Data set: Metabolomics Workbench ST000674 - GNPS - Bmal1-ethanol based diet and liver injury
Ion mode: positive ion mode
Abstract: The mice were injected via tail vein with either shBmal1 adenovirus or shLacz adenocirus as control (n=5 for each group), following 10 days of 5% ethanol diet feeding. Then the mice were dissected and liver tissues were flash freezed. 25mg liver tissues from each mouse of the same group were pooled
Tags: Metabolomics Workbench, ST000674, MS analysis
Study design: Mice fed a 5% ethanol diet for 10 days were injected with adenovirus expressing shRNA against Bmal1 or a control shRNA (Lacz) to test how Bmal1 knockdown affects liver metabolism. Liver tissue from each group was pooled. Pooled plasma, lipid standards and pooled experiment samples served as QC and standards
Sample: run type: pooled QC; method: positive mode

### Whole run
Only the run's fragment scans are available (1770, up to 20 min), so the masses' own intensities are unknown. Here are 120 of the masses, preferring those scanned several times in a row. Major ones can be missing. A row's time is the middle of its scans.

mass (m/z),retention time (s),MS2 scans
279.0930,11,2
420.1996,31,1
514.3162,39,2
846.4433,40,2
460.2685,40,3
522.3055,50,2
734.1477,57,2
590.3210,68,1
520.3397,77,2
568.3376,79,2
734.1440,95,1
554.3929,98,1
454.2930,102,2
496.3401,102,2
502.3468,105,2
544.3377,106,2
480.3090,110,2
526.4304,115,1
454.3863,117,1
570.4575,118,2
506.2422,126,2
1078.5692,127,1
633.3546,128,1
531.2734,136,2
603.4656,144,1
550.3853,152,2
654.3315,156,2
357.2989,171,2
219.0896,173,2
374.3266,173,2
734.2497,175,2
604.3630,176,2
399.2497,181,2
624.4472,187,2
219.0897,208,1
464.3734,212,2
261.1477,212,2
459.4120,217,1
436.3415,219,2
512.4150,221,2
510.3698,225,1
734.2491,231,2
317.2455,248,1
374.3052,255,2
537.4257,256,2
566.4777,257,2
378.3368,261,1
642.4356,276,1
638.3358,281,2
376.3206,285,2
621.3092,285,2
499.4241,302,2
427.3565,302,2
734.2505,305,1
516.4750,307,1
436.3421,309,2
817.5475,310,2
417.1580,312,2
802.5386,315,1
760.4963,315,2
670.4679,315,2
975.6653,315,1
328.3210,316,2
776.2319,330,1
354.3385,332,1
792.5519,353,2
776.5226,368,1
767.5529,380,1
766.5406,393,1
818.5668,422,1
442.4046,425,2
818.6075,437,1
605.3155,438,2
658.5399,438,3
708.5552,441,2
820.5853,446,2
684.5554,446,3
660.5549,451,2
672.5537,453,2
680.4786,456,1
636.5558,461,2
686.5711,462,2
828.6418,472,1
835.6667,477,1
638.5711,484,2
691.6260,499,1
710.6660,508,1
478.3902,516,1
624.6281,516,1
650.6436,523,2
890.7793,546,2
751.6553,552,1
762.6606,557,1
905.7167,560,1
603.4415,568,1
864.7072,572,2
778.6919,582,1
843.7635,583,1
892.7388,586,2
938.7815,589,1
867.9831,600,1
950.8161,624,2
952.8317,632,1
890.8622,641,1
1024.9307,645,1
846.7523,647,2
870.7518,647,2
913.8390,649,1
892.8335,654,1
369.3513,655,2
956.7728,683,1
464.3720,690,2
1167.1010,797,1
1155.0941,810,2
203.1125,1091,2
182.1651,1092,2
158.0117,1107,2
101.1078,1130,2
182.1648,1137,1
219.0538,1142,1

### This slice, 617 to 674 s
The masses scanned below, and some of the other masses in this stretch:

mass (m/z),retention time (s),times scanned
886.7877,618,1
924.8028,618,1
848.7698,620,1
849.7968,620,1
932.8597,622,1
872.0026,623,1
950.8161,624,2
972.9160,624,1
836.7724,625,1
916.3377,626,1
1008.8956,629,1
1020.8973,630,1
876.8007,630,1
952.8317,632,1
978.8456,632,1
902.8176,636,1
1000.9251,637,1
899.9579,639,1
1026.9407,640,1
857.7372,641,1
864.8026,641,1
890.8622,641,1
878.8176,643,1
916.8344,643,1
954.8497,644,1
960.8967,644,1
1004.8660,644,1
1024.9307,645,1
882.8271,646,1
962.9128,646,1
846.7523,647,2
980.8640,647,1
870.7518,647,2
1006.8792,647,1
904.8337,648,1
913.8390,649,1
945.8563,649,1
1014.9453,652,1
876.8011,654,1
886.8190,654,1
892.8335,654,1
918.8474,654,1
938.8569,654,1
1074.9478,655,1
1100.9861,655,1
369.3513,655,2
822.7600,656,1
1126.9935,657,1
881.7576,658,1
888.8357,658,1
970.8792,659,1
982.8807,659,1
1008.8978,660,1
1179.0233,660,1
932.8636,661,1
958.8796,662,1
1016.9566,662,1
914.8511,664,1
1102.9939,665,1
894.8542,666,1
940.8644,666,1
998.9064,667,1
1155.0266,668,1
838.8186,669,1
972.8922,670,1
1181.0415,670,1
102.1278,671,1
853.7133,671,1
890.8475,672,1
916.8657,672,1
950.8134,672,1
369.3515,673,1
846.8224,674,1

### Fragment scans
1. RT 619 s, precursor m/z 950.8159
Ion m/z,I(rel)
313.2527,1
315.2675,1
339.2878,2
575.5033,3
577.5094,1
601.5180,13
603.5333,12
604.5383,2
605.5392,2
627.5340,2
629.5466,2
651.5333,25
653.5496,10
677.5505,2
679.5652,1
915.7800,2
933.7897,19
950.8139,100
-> Level 3: TG 58:7 | C61H104O6 | [M+NH4]+. Sum composition; the individual chains are not resolved.
Assigned peaks: 313.2527 C22H33O+ | 315.2675 C22H35O+ | 339.2878 C21H39O3+ | 575.5033 C37H67O4+ | 601.5180 C39H69O4+ | 603.5333 C39H71O4+ | 627.5340 C41H71O4+ | 651.5333 C43H71O4+ | 653.5496 C43H73O4+ | 677.5505 C45H73O4+ | 915.7800 C61H103O5+ (H2O + NH3 lost) | 933.7897 C61H105O6+ (NH3 lost) | 950.8139 C61H108NO6+ precursor

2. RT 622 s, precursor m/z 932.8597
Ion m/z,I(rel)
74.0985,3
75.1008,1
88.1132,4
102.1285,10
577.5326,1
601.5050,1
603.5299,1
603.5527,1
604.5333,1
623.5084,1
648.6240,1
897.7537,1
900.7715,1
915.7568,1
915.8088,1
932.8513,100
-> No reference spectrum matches. No formula scored well. Small ions: 102.1285 C6H16N+, 88.1132 C5H14N+.

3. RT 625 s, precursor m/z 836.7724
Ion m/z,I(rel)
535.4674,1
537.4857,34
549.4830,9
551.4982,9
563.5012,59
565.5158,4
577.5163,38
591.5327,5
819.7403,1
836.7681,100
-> [M+NH4]+ of TG 49:1, C52H98O6 (rule-based lipid annotation). Sum composition; the individual chains are not resolved.
Assigned peaks: 537.4857 C34H65O4+ | 563.5012 C36H67O4+ | 577.5163 C37H69O4+ | 591.5327 C38H71O4+ | 836.7681 C52H102NO6+ precursor

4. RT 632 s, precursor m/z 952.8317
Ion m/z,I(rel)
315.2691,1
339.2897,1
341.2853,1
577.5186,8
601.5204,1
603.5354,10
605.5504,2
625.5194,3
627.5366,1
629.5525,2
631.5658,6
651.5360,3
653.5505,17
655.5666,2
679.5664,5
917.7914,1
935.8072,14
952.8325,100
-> Level 3: TG 58:6 | C61H106O6 | [M+NH4]+. Sum composition; the individual chains are not resolved.
Assigned peaks: 315.2691 C22H35O+ | 339.2897 C21H39O3+ | 341.2853 C24H37O+ | 577.5186 C37H69O4+ | 601.5204 C39H69O4+ | 603.5354 C39H71O4+ | 605.5504 C39H73O4+ | 625.5194 C41H69O4+ | 629.5525 C41H73O4+ | 631.5658 C41H75O4+ | 651.5360 C43H71O4+ | 653.5505 C43H73O4+ | 655.5666 C43H75O4+ | 679.5664 C45H75O4+ | 917.7914 C61H105O5+ (H2O + NH3 lost) | 935.8072 C61H107O6+ (NH3 lost) | 952.8325 C61H110NO6+ precursor

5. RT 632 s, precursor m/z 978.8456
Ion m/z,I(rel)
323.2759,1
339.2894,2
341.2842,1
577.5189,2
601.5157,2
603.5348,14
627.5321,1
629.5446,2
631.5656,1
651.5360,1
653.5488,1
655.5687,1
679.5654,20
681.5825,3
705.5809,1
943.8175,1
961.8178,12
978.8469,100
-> triacylglycerol; TG 60:7; C63H108O6; [M+NH4]+.
Assigned peaks: 339.2894 C21H39O3+ | 341.2842 C24H37O+ | 577.5189 C37H69O4+ | 601.5157 C39H69O4+ | 603.5348 C39H71O4+ | 627.5321 C41H71O4+ | 631.5656 C41H75O4+ | 651.5360 C43H71O4+ | 653.5488 C43H73O4+ | 679.5654 C45H75O4+ | 681.5825 C45H77O4+ | 943.8175 C63H107O5+ (H2O + NH3 lost) | 961.8178 C63H109O6+ (NH3 lost) | 978.8469 C63H112NO6+ precursor

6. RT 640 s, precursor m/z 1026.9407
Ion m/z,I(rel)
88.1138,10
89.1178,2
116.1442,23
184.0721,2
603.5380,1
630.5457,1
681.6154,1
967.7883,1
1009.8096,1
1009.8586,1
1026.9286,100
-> Ion formula probably C66H124NO6+.

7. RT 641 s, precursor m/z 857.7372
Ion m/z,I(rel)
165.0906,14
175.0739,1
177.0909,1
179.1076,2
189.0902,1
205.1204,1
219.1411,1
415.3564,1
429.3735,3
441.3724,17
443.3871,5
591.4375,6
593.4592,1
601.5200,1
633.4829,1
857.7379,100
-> Ion formula probably C58H97O4+. This scan alone may not settle the call.
Assigned peaks: 165.0906 C10H13O2+ | 179.1076 C11H15O2+ | 429.3735 C29H49O2+ | 441.3724 C30H49O2+ | 443.3871 C30H51O2+ | 591.4375 C39H59O4+ | 857.7379 C58H97O4+ precursor

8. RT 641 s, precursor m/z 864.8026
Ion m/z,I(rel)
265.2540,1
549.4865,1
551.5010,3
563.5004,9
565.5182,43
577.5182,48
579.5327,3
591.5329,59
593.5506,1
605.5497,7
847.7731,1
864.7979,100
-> Level 3: TG 51:1 | C54H102O6 | [M+NH4]+. Only the total of carbons and double bonds is known.
Assigned peaks: 551.5010 C35H67O4+ | 563.5004 C36H67O4+ | 565.5182 C36H69O4+ | 577.5182 C37H69O4+ | 579.5327 C37H71O4+ | 591.5329 C38H71O4+ | 605.5497 C39H73O4+ | 864.7979 C54H106NO6+ precursor

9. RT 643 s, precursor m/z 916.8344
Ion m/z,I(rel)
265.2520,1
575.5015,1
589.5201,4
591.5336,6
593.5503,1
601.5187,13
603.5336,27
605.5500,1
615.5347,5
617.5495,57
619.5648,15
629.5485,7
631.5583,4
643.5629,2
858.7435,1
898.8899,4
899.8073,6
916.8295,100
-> Lipid: TG 55:3 (C58H106O6, [M+NH4]+). Only the total of carbons and double bonds is known.
Assigned peaks: 589.5201 C38H69O4+ | 591.5336 C38H71O4+ | 601.5187 C39H69O4+ | 603.5336 C39H71O4+ | 615.5347 C40H71O4+ | 617.5495 C40H73O4+ | 619.5648 C40H75O4+ | 629.5485 C41H73O4+ | 899.8073 C58H107O6+ (NH3 lost) | 916.8295 C58H110NO6+ precursor

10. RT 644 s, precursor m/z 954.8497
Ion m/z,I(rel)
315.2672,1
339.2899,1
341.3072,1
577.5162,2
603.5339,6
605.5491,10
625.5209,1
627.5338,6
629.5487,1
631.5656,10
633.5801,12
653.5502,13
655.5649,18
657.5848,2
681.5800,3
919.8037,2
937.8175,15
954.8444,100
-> Level 3: TG 58:5 | C61H108O6 | [M+NH4]+. Sum composition; the individual chains are not resolved.
Assigned peaks: 315.2672 C22H35O+ | 339.2899 C21H39O3+ | 341.3072 C21H41O3+ | 577.5162 C37H69O4+ | 603.5339 C39H71O4+ | 605.5491 C39H73O4+ | 625.5209 C41H69O4+ | 627.5338 C41H71O4+ | 629.5487 C41H73O4+ | 631.5656 C41H75O4+ | 633.5801 C41H77O4+ | 653.5502 C43H73O4+ | 655.5649 C43H75O4+ | 657.5848 C43H77O4+ | 681.5800 C45H77O4+ | 937.8175 C61H109O6+ (NH3 lost) | 954.8444 C61H112NO6+ precursor

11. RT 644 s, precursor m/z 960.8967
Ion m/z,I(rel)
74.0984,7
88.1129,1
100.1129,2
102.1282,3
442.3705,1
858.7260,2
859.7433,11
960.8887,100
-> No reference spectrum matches. No formula scored well. Small ions: 102.1282 C6H16N+, 100.1129 C6H14N+, 88.1129 C5H14N+.

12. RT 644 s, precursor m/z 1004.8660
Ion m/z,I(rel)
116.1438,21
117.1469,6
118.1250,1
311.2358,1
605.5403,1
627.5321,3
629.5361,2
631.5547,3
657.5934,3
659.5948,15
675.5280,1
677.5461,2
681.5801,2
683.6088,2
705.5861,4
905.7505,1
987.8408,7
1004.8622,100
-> Composition C65H114NO6+; not identified further. Class: Glycerolipids.
Assigned peaks: 311.2358 C22H31O+ | 627.5321 C41H71O4+ | 631.5547 C40H73NO4+• | 657.5934 C47H77O+ | 659.5948 C43H79O4+ | 681.5801 C45H77O4+ | 705.5861 C47H77O4+ | 987.8408 C65H111O6+ (NH3 lost) | 1004.8622 C65H114NO6+ precursor

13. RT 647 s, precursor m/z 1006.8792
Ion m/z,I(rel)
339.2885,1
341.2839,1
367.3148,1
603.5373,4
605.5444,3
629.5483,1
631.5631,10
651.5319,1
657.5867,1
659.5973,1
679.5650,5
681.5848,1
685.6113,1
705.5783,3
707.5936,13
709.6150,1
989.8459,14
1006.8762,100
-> Composition C65H116NO6+; not identified further. Class: Glycerolipids.
Assigned peaks: 339.2885 C21H39O3+ | 341.2839 C24H37O+ | 603.5373 C39H71O4+ | 629.5483 C41H73O4+ | 631.5631 C41H75O4+ | 651.5319 C43H71O4+ | 659.5973 C43H79O4+ | 679.5650 C45H75O4+ | 681.5848 C45H77O4+ | 685.6113 C45H81O4+ | 705.5783 C47H77O4+ | 707.5936 C47H79O4+ | 709.6150 C47H81O4+ | 1006.8762 C65H116NO6+ precursor

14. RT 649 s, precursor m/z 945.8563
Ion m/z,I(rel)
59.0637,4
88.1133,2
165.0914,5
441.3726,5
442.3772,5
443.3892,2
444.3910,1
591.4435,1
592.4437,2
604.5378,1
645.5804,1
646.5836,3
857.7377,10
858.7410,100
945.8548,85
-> Composition C59H113N2O6+; not identified further. Another ion of the same compound would help confirm this.

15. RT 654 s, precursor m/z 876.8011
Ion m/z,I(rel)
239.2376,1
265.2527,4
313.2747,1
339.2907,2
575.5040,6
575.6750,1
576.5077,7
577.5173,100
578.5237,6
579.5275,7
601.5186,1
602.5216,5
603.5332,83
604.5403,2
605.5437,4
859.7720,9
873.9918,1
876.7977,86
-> [M+NH4]+ of TG 52:2, C55H102O6 (rule-based lipid annotation). Only the total of carbons and double bonds is known.
Assigned peaks: 575.5040 C37H67O4+ | 577.5173 C37H69O4+ | 603.5332 C39H71O4+ | 859.7720 C55H103O6+ (NH3 lost) | 876.7977 C55H106NO6+ precursor

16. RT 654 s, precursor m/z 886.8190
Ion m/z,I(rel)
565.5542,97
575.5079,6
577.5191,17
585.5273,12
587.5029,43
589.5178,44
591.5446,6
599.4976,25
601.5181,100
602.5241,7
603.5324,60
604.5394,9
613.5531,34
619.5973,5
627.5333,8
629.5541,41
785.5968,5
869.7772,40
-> Likely formula C57H104O5 ([M+NH4]+, ion C57H108NO5+). Class: Glycerolipids.
Assigned peaks: 565.5542 C37H73O3+ | 575.5079 C37H67O4+ | 577.5191 C37H69O4+ | 585.5273 C39H69O3+ | 587.5029 C38H67O4+ | 589.5178 C38H69O4+ | 601.5181 C39H69O4+ | 603.5324 C39H71O4+ | 613.5531 C41H73O3+ | 629.5541 C41H73O4+

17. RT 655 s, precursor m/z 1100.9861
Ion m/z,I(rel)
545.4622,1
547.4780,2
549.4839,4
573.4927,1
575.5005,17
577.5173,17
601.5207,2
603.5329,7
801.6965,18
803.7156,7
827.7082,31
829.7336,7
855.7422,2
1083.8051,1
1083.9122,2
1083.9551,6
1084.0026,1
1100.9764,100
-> Ion formula probably C69H130NO8+.
Ranked candidates for C69H126O8 [M+NH4]+: 7% CCCC=CCC=CCCCCCCCC(=O)OC(COC(=O)CCCCCCCC=CCCCCCC)COC(=O)CCCCCC(CCCCCCCCCCC)OC(=O)CCCCCCCCCCCCCCC (in silico) | 3% CCCC=CCC=CCCCCCCCC(=O)OC(COC(=O)CCCCCCCC=CCCCCCC)COC(=O)CCCCCCCC(CCCCCCCCC)OC(=O)CCCCCCCCCCCCCCC (in silico) | 90% none of these
Assigned peaks: 801.6965 C51H93O6+ | 803.7156 C51H95O6+ | 827.7082 C53H95O6+ | 829.7336 C53H97O6+ | 855.7422 C55H99O6+ | 1083.9551 C69H127O8+ (NH3 lost) | 1100.9764 C69H130NO8+ precursor

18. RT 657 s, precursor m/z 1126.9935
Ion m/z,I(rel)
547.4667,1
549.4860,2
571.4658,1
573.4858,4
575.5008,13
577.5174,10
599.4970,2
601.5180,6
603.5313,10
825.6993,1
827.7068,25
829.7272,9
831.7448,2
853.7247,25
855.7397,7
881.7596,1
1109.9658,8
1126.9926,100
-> Ion formula probably C71H132NO8+.

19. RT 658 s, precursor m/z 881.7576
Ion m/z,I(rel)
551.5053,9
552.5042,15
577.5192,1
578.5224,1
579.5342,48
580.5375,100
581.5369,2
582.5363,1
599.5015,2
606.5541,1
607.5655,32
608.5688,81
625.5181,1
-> Elutes with scan 15, and together they fit one molecule, C55H102O6, as [M+NH4]+ there and [M+Na]+ here. That would make the ion C55H102NaO6+.

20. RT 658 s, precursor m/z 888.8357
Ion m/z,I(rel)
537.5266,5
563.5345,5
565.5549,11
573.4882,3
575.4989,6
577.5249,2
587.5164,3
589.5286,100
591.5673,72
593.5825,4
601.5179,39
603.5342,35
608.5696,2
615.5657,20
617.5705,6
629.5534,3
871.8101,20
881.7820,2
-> Composition C57H110NO5+; not identified further. This scan alone may not settle the call.

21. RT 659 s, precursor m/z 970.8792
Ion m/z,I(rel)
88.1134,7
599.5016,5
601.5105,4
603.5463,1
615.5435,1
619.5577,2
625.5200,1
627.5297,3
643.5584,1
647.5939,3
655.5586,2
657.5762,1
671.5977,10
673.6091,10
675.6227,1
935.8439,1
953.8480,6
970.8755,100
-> Composition C62H116NO6+; not identified further. Class: Glycerolipids.
Assigned peaks: 599.5016 C39H67O4+ | 601.5105 C38H67NO4+• | 619.5577 C39H73NO4+• | 643.5584 C41H73NO4+• | 647.5939 C42H79O4+ | 655.5586 C42H73NO4+• | 671.5977 C44H79O4+ | 935.8439 C62H111O5+ (H2O + NH3 lost) | 953.8480 C62H113O6+ (NH3 lost) | 970.8755 C62H116NO6+ precursor

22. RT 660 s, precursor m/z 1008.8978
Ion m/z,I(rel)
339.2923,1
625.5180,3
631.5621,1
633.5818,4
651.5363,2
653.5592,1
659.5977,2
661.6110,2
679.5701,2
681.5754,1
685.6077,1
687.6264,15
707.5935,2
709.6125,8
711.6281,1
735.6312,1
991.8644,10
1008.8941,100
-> Level 3: TG 62:6 | C65H114O6 | [M+NH4]+. Sum composition; the individual chains are not resolved.
Assigned peaks: 625.5180 C41H69O4+ | 633.5818 C41H77O4+ | 651.5363 C43H71O4+ | 659.5977 C43H79O4+ | 661.6110 C43H81O4+ | 679.5701 C45H75O4+ | 687.6264 C45H83O4+ | 707.5935 C47H79O4+ | 709.6125 C47H81O4+ | 711.6281 C47H83O4+ | 735.6312 C49H83O4+ | 991.8644 C65H115O6+ (NH3 lost) | 1008.8941 C65H118NO6+ precursor

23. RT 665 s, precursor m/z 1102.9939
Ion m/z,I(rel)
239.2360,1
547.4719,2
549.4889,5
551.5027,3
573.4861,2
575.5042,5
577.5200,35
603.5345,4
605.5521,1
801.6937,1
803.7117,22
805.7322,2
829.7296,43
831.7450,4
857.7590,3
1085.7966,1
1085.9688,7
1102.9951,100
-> Ion formula probably C69H132NO8+.
Assigned peaks: 803.7117 C51H95O6+ | 829.7296 C53H97O6+ | 831.7450 C53H99O6+ | 857.7590 C55H101O6+ | 1085.9688 C69H129O8+ (NH3 lost) | 1102.9951 C69H132NO8+ precursor

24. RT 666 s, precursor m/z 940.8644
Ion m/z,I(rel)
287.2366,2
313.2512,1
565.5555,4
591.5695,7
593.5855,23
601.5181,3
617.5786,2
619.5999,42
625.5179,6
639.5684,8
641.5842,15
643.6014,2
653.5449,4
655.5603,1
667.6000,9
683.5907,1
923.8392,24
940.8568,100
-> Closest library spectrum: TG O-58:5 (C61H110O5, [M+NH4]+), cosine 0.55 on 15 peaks; too weak to name it. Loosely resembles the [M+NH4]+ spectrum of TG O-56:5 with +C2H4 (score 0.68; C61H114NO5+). No formula scored well. Losses from the precursor: NH3 to 923.8392.

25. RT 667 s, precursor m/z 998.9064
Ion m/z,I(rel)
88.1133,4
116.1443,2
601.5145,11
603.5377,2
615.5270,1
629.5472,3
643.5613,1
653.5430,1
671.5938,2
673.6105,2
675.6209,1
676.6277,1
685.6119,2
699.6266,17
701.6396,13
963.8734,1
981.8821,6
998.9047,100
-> Ion formula probably C62H121NNaO6+. Another ion of the same compound would help confirm this.
Assigned peaks: 116.1443 C7H18N+ | 601.5145 C37H70NaO4+ | 603.5377 C39H71O4+ | 629.5472 C39H74NaO4+ | 643.5613 C40H76NaO4+ | 671.5938 C42H80NaO4+ | 676.6277 C43H82NO4+ | 685.6119 C43H82NaO4+ | 699.6266 C44H84NaO4+ | 701.6396 C44H86NaO4+ | 981.8821 C62H118NaO6+ (NH3 lost) | 998.9047 C62H121NNaO6+ precursor

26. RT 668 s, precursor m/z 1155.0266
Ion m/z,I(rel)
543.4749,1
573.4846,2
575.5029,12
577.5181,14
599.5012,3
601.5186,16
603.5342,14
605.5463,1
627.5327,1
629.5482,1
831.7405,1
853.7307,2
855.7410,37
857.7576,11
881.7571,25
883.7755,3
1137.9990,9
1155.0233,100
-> Likely formula C73H132O8 ([M+NH4]+, ion C73H136NO8+). Class: Glycerolipids.
Ranked candidates for C73H132O8 [M+NH4]+: 22% CCCCCC=CCC=CCCCCCCCC(=O)OCC(COC(=O)CCCCCCCC=CCC=CCCCCC)OC(=O)CCCCCCCC(CCCCCCCCC)OC(=O)CCCCCCCCCCCCCCC | 18% CCCCCC=CCC=CCCCCCCCC(=O)OCC(COC(=O)CCCCCCCC=CCC=CCCCCC)OC(=O)CCCCCC(CCCCCCCCCCC)OC(=O)CCCCCCCCCCCCCCC | 13% CCCCCC=CCC=CCCCCCCCC(=O)OCC(COC(=O)CCCCCCCC=CCC=CCCCCC)OC(=O)CCCC(CCCCCCCCCCCCC)OC(=O)CCCCCCCCCCCCCCC | 47% none of these
Assigned peaks: 853.7307 C55H97O6+ | 855.7410 C55H99O6+ | 857.7576 C55H101O6+ | 881.7571 C57H101O6+ | 883.7755 C57H103O6+ | 1137.9990 C73H133O8+ (NH3 lost) | 1155.0233 C73H136NO8+ precursor

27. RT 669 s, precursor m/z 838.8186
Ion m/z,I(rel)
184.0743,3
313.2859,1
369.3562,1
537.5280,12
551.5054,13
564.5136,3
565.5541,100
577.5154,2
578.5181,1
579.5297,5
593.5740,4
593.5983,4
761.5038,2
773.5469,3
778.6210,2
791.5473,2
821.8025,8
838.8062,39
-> Ion formula probably C53H108NO5+.
Assigned peaks: 537.5280 C35H69O3+ | 565.5541 C37H73O3+

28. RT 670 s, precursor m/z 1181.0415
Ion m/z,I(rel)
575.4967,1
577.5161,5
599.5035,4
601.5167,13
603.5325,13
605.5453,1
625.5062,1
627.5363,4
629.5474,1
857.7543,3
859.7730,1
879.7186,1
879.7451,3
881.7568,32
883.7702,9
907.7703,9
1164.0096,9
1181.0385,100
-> Ion formula probably C75H138NO8+. Class: Glycerolipids.
Assigned peaks: 859.7730 C55H103O6+ | 879.7451 C57H99O6+ | 881.7568 C57H101O6+ | 883.7702 C57H103O6+ | 907.7703 C59H103O6+ | 1164.0096 C75H135O8+ (NH3 lost) | 1181.0385 C75H138NO8+ precursor

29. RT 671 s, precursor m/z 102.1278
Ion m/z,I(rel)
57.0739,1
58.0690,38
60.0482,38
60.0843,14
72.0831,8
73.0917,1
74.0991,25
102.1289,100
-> Ion formula probably C6H16N+. Much of the strong signal is not assigned to this ion.

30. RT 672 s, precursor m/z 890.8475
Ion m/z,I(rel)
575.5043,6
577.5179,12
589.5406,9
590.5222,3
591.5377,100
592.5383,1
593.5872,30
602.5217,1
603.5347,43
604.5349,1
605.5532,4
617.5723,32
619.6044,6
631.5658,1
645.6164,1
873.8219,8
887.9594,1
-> Composition C57H112NO5+; not identified further. Class: Glycerolipids. This scan alone may not settle the call.
Assigned peaks: 577.5179 C37H69O4+ | 591.5377 C38H71O4+ | 593.5872 C39H77O3+ | 617.5723 C40H75NO3+• | 619.6044 C41H79O3+

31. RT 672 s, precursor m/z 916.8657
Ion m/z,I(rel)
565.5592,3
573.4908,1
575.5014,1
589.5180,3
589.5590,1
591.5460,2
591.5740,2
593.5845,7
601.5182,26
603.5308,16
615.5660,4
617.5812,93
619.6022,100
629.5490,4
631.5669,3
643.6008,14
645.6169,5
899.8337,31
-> Ion formula probably C59H114NO5+.

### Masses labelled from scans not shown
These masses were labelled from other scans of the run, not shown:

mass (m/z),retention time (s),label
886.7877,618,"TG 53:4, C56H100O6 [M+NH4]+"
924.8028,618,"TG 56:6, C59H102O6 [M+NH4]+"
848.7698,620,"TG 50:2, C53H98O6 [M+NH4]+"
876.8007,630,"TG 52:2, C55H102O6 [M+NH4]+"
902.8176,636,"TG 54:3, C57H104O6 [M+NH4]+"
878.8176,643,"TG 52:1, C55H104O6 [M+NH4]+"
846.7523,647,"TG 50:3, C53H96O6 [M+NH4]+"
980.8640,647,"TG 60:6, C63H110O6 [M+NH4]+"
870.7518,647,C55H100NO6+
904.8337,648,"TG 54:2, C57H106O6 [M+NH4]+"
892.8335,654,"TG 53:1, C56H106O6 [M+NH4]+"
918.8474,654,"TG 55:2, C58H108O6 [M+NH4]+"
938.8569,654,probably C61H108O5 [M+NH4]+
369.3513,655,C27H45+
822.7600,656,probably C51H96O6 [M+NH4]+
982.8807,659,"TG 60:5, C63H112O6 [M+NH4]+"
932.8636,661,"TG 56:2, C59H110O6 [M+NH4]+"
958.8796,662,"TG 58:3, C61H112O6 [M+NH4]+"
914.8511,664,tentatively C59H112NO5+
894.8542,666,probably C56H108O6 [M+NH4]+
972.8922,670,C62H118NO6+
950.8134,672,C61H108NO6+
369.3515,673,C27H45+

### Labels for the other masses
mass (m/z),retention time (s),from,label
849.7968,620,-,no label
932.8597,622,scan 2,no label
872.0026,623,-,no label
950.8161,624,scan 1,"TG 58:7, C61H104O6 [M+NH4]+"
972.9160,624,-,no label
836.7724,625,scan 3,"TG 49:1, C52H98O6 [M+NH4]+"
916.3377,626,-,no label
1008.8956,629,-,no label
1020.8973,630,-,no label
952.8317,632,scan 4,"TG 58:6, C61H106O6 [M+NH4]+"
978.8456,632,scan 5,"TG 60:7, C63H108O6 [M+NH4]+"
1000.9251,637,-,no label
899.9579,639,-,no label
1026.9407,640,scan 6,tentatively C66H124NO6+
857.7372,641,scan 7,tentatively C58H97O4+
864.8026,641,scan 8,"TG 51:1, C54H102O6 [M+NH4]+"
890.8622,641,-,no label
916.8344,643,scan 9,"TG 55:3, C58H106O6 [M+NH4]+"
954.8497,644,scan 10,"TG 58:5, C61H108O6 [M+NH4]+"
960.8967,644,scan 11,no label
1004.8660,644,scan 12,C65H114NO6+
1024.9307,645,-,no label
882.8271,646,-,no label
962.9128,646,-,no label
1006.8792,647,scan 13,C65H116NO6+
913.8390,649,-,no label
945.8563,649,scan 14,probably C59H113N2O6+
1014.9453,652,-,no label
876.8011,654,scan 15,"TG 52:2, C55H102O6 [M+NH4]+"
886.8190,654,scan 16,probably C57H104O5 [M+NH4]+
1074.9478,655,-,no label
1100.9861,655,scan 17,tentatively C69H130NO8+
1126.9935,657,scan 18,tentatively C71H132NO8+
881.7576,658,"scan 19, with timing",probably [M+Na]+ of the molecule that gives 876.8011 (TG 52:2)
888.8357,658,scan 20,probably C57H110NO5+
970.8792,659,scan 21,C62H116NO6+
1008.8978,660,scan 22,"TG 62:6, C65H114O6 [M+NH4]+"
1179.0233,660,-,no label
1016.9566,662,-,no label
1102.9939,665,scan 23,tentatively C69H132NO8+
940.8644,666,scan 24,no label
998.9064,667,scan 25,tentatively C62H121NNaO6+
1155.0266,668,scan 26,probably C73H132O8 [M+NH4]+
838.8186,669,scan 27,tentatively C53H108NO5+
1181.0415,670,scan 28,tentatively C75H138NO8+
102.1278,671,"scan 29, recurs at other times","tentatively C6H16N+ (the spectrum may be mixed) (perhaps background, or a peak's tail)"
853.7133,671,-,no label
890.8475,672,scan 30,probably C57H112NO5+
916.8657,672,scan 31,tentatively C59H114NO5+
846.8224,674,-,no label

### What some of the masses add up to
- At 654 s, 2 masses probably come from one molecule, TG 52:2 (C55H102O6): 876.8011 [M+NH4]+ and 881.7576 [M+Na]+.